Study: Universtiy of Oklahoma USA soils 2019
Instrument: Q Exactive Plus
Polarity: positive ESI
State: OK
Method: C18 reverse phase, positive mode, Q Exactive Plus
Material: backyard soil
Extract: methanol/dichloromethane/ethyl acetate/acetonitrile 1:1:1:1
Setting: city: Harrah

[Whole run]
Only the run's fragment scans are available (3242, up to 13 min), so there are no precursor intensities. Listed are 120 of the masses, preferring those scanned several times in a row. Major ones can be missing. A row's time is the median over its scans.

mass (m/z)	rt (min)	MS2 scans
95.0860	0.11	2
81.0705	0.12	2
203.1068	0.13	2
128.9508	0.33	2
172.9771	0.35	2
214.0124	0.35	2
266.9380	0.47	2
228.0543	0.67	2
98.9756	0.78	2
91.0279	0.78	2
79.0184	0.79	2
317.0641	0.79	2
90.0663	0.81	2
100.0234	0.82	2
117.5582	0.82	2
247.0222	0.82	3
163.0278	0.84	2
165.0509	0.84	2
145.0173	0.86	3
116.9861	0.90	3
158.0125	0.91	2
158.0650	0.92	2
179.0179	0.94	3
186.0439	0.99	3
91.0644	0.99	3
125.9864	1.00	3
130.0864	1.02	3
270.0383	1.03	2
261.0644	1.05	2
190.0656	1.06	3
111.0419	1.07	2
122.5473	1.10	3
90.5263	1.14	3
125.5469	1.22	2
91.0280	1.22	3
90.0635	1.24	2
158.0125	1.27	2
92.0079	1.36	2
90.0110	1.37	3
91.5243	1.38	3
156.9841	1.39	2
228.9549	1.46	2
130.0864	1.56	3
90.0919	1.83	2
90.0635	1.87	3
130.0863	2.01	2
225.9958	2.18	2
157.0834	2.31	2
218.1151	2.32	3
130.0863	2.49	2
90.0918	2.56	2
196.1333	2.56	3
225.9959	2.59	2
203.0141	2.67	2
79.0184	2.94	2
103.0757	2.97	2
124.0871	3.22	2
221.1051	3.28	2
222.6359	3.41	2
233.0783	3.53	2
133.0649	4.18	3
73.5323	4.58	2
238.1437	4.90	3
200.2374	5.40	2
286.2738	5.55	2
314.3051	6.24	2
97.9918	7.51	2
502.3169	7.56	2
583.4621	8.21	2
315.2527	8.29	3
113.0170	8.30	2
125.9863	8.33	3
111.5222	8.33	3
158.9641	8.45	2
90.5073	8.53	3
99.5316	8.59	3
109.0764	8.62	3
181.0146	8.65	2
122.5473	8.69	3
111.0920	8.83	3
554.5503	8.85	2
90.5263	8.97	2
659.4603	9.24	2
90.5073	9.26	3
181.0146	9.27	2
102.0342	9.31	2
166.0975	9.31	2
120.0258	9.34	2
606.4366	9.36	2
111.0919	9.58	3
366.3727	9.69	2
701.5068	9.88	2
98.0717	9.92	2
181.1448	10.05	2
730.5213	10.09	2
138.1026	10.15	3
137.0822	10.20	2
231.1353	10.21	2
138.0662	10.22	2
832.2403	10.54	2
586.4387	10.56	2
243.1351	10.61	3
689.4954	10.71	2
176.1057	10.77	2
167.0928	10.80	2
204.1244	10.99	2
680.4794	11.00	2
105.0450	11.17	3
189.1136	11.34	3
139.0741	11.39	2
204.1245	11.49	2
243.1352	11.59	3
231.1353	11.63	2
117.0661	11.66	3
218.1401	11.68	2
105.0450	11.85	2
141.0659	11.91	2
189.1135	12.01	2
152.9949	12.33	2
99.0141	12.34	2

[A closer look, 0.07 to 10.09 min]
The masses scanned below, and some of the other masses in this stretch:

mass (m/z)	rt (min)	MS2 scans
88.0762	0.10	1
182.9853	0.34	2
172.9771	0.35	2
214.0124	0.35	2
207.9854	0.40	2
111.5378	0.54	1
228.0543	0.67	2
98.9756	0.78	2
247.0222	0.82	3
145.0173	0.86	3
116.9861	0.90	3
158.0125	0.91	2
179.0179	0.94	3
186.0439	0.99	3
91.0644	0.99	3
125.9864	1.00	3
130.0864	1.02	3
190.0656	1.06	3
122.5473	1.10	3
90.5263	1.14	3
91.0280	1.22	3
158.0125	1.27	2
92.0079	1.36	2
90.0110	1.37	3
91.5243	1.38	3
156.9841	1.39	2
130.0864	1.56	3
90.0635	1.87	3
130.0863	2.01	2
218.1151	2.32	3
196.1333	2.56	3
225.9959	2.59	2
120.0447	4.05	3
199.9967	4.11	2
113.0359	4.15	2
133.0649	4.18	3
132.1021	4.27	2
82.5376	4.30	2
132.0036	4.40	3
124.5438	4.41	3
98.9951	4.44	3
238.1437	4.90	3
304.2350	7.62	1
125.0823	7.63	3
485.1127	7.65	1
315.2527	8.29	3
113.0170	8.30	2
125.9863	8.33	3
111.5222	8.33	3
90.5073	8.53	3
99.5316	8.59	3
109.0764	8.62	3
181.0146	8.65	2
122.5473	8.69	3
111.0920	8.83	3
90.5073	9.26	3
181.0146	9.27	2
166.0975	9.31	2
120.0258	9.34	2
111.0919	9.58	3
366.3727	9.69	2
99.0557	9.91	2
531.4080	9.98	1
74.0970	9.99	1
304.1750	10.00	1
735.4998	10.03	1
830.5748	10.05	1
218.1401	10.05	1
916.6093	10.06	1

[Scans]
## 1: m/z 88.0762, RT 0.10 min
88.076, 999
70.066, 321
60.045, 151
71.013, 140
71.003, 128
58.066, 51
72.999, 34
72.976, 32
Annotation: Likely formula C4H9NO ([M+H]+, ion C4H10NO+). Confidence 0.81.

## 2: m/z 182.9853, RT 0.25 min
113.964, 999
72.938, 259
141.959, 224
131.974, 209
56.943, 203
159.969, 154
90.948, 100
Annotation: Reads as inorganic or metal-containing ion. Confidence 0.80.

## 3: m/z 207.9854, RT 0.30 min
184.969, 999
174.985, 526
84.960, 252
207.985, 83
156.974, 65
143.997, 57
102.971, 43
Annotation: Reads as inorganic or metal-containing ion. Confidence 0.80.

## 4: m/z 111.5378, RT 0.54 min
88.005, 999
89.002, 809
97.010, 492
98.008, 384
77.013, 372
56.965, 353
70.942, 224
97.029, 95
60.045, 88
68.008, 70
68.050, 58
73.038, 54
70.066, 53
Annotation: No annotation.

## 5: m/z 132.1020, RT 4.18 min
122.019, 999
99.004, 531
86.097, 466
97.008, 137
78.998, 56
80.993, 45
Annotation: Ion formula C6H14NO2+; adduct and structure open. Much of the strong signal is not assigned to this ion.

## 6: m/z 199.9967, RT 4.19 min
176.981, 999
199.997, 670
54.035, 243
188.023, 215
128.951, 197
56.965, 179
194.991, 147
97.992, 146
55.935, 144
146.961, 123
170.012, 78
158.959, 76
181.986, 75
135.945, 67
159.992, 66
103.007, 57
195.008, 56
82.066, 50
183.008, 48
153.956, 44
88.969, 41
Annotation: Reads as inorganic or metal-containing ion. A better scan would help confirm this. Confidence 0.78.

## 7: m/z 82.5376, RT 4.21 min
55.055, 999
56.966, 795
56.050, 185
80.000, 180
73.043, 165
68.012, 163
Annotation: No confident match or formula.

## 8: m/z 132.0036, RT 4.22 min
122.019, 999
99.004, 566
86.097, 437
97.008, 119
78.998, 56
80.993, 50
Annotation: Reads as magnesium adduct ion (MgC4H5O2Na+). Confidence 0.94.

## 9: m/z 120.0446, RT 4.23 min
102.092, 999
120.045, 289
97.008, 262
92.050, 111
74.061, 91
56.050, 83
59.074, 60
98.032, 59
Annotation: Tentative composition C7H6NO+. The call may need more than this one scan.

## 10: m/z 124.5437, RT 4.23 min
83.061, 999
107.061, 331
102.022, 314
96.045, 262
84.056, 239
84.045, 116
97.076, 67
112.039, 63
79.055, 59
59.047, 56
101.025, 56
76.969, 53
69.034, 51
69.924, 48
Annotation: No annotation.

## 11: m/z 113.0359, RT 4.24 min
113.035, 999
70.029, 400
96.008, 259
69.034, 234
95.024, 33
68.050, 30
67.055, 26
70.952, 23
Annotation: [M+H]+ of C4H4N2O2; best candidate, uncertain: Uracil, O=c1cc[nH]c(=O)[nH]1. Confidence 0.52.
Possible structures for C4H4N2O2 [M+H]+ (probability): Uracil, O=c1cc[nH]c(=O)[nH]1 (0.52) | other (0.48)

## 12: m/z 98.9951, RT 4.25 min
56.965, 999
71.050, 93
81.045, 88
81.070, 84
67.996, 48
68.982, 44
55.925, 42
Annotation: Reads as inorganic or metal-containing ion. A better scan would help confirm this. Confidence 0.74.

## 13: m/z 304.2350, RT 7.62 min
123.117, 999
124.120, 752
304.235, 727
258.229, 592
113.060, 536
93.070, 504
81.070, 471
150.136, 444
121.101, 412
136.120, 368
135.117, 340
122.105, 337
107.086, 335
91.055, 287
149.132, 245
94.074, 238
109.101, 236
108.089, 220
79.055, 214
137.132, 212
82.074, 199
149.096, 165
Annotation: Losses from the precursor: CH2O2 to 258.229. Low-mass fragments fit 135.117 C10H15+, 123.117 C9H15+, 121.101 C9H13+, 93.070 C7H9+, 81.070 C6H9+.

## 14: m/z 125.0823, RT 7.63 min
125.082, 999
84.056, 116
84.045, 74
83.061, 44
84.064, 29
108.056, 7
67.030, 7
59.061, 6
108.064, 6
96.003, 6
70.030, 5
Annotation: Low-mass fragments fit 84.045 C4H6NO+, 83.061 C4H7N2+, 67.030 C3H3N2+, 59.061 C2H7N2+. Often a marker: 84.045 (glutamate or glutamine fragment); isomers are possible.

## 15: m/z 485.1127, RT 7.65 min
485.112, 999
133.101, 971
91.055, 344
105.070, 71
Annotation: Ranked ion formulas (unconfirmed): C17H25O16+, score 0.46; C21H25O11S+, score 0.10. Low-mass fragments fit 133.101 C10H13+, 105.070 C8H9+, 91.055 C7H7+. Often a marker: 91.055 (benzyl or tropylium); isomers are possible.

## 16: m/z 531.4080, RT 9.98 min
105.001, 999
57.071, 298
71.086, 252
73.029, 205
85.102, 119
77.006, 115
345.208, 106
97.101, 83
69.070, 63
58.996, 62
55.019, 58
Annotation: Likely CCCCCCCCCCCCOC(=O)CCSCCC(=O)OCCCCCCC(O)CCCCC or a close isomer (C30H58O5S, [M+H]+). Confidence 0.87.

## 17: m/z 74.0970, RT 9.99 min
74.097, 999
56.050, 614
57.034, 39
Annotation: Tentative composition C4H12N+.

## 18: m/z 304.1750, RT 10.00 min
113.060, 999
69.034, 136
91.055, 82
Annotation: [M+NH4]+ of C14H22O6, probably C=C(C)C(=O)OCCOCCOCCOC(=O)C(=C)C. Confidence 0.75.
Possible structures for C14H22O6 [M+NH4]+ (probability): C=C(C)C(=O)OCCOCCOCCOC(=O)C(=C)C (0.75) | other (0.25)

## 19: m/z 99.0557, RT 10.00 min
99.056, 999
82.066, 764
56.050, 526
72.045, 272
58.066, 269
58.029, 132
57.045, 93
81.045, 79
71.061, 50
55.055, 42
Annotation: Likely formula C4H6N2O ([M+H]+, ion C4H7N2O+). Confidence 0.87.

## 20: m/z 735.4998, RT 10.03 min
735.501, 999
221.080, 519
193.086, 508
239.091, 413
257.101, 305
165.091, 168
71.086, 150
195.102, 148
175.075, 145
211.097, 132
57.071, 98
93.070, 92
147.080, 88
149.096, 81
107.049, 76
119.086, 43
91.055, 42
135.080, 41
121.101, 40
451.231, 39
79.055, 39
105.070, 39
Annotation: Low-mass fragments fit 119.086 C9H11+, 93.070 C7H9+, 91.055 C7H7+, 71.086 C5H11+, 57.071 C4H9+.

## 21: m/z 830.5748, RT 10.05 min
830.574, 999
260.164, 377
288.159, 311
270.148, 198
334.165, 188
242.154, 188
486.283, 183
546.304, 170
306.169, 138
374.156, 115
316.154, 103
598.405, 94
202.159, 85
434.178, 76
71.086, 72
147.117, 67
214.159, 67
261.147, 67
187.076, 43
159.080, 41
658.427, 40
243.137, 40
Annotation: Low-mass fragments fit 147.117 C11H15+, 71.086 C5H11+.

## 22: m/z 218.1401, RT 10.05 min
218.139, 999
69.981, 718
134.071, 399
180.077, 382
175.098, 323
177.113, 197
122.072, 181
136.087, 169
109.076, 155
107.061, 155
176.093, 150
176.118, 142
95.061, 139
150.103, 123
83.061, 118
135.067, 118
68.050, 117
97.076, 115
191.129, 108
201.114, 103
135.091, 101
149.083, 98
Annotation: Tentative composition C11H16N5+. Confidence 0.53.

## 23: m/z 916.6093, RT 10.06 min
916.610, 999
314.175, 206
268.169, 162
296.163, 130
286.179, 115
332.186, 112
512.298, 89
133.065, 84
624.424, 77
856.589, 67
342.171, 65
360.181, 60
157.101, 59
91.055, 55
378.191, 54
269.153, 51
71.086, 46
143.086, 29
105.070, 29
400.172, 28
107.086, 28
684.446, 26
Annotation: Losses from the precursor: C2H4O2 to 856.589. Low-mass fragments fit 157.101 C12H13+, 143.086 C11H11+, 105.070 C8H9+, 91.055 C7H7+, 71.086 C5H11+. Often a marker: 91.055 (benzyl or tropylium); isomers are possible.

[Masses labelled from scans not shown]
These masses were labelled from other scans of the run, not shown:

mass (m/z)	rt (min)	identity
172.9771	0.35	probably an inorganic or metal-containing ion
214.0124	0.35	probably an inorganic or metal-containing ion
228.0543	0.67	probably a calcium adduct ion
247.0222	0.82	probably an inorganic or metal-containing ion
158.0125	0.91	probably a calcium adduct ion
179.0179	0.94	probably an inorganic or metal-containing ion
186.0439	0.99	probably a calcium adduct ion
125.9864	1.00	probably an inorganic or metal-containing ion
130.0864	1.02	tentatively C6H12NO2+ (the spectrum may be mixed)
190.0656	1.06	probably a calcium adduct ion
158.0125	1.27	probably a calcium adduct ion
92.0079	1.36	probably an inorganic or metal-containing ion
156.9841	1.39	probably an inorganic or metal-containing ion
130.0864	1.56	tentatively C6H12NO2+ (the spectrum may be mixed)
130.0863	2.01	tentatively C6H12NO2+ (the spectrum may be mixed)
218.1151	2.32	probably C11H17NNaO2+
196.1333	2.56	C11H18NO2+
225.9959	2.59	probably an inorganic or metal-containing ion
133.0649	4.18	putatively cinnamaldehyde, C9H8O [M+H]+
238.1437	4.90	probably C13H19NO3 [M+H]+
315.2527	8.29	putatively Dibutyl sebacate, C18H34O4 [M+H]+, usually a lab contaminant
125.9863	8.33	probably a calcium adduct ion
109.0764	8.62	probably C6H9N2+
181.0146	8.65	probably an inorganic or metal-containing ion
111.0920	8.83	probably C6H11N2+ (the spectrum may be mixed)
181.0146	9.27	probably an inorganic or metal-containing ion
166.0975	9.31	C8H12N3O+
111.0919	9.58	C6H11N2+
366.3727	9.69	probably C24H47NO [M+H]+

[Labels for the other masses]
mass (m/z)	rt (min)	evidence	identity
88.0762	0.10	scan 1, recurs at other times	probably C4H9NO [M+H]+ (perhaps background, or a peak's tail)
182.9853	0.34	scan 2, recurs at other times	probably an inorganic or metal-containing ion (perhaps background, or a peak's tail)
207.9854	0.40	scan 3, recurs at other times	probably an inorganic or metal-containing ion (perhaps background, or a peak's tail)
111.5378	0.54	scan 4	unassigned
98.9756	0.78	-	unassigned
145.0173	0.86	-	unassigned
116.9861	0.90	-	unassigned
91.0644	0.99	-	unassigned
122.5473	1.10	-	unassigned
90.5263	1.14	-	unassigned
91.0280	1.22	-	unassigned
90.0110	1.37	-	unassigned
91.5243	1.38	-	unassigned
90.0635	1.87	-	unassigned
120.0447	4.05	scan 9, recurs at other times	tentatively C7H6NO+ (perhaps background, or a peak's tail)
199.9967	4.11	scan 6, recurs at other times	probably an inorganic or metal-containing ion (perhaps background, or a peak's tail)
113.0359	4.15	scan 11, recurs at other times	tentatively Uracil, C4H4N2O2 [M+H]+ (perhaps background, or a peak's tail)
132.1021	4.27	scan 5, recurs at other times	probably C6H14NO2+ (the spectrum may be mixed) (perhaps background, or a peak's tail)
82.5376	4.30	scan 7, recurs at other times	unassigned (perhaps background, or a peak's tail)
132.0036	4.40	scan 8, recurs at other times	probably a magnesium adduct ion (perhaps background, or a peak's tail)
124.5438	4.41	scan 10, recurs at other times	unassigned (perhaps background, or a peak's tail)
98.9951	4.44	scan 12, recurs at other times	probably an inorganic or metal-containing ion (perhaps background, or a peak's tail)
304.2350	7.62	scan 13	unassigned
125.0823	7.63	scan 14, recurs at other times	unassigned (perhaps background, or a peak's tail)
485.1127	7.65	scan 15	unassigned
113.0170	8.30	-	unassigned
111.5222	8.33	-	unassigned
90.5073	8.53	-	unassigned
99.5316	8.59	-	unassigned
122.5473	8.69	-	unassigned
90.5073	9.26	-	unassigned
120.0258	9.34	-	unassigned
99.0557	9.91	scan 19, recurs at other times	probably C4H6N2O [M+H]+ (perhaps background, or a peak's tail)
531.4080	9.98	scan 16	likely CCCCCCCCCCCCOC(=O)CCSCCC(=O)OCCCCCCC(O)CCCCC or an isomer, C30H58O5S [M+H]+, usually a lab contaminant
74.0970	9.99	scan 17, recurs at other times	tentatively C4H12N+ (perhaps background, or a peak's tail)
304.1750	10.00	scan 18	likely C=C(C)C(=O)OCCOCCOCCOC(=O)C(=C)C, C14H22O6 [M+NH4]+, usually a lab contaminant
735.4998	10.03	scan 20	unassigned
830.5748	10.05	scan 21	unassigned
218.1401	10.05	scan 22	tentatively C11H16N5+
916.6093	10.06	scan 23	unassigned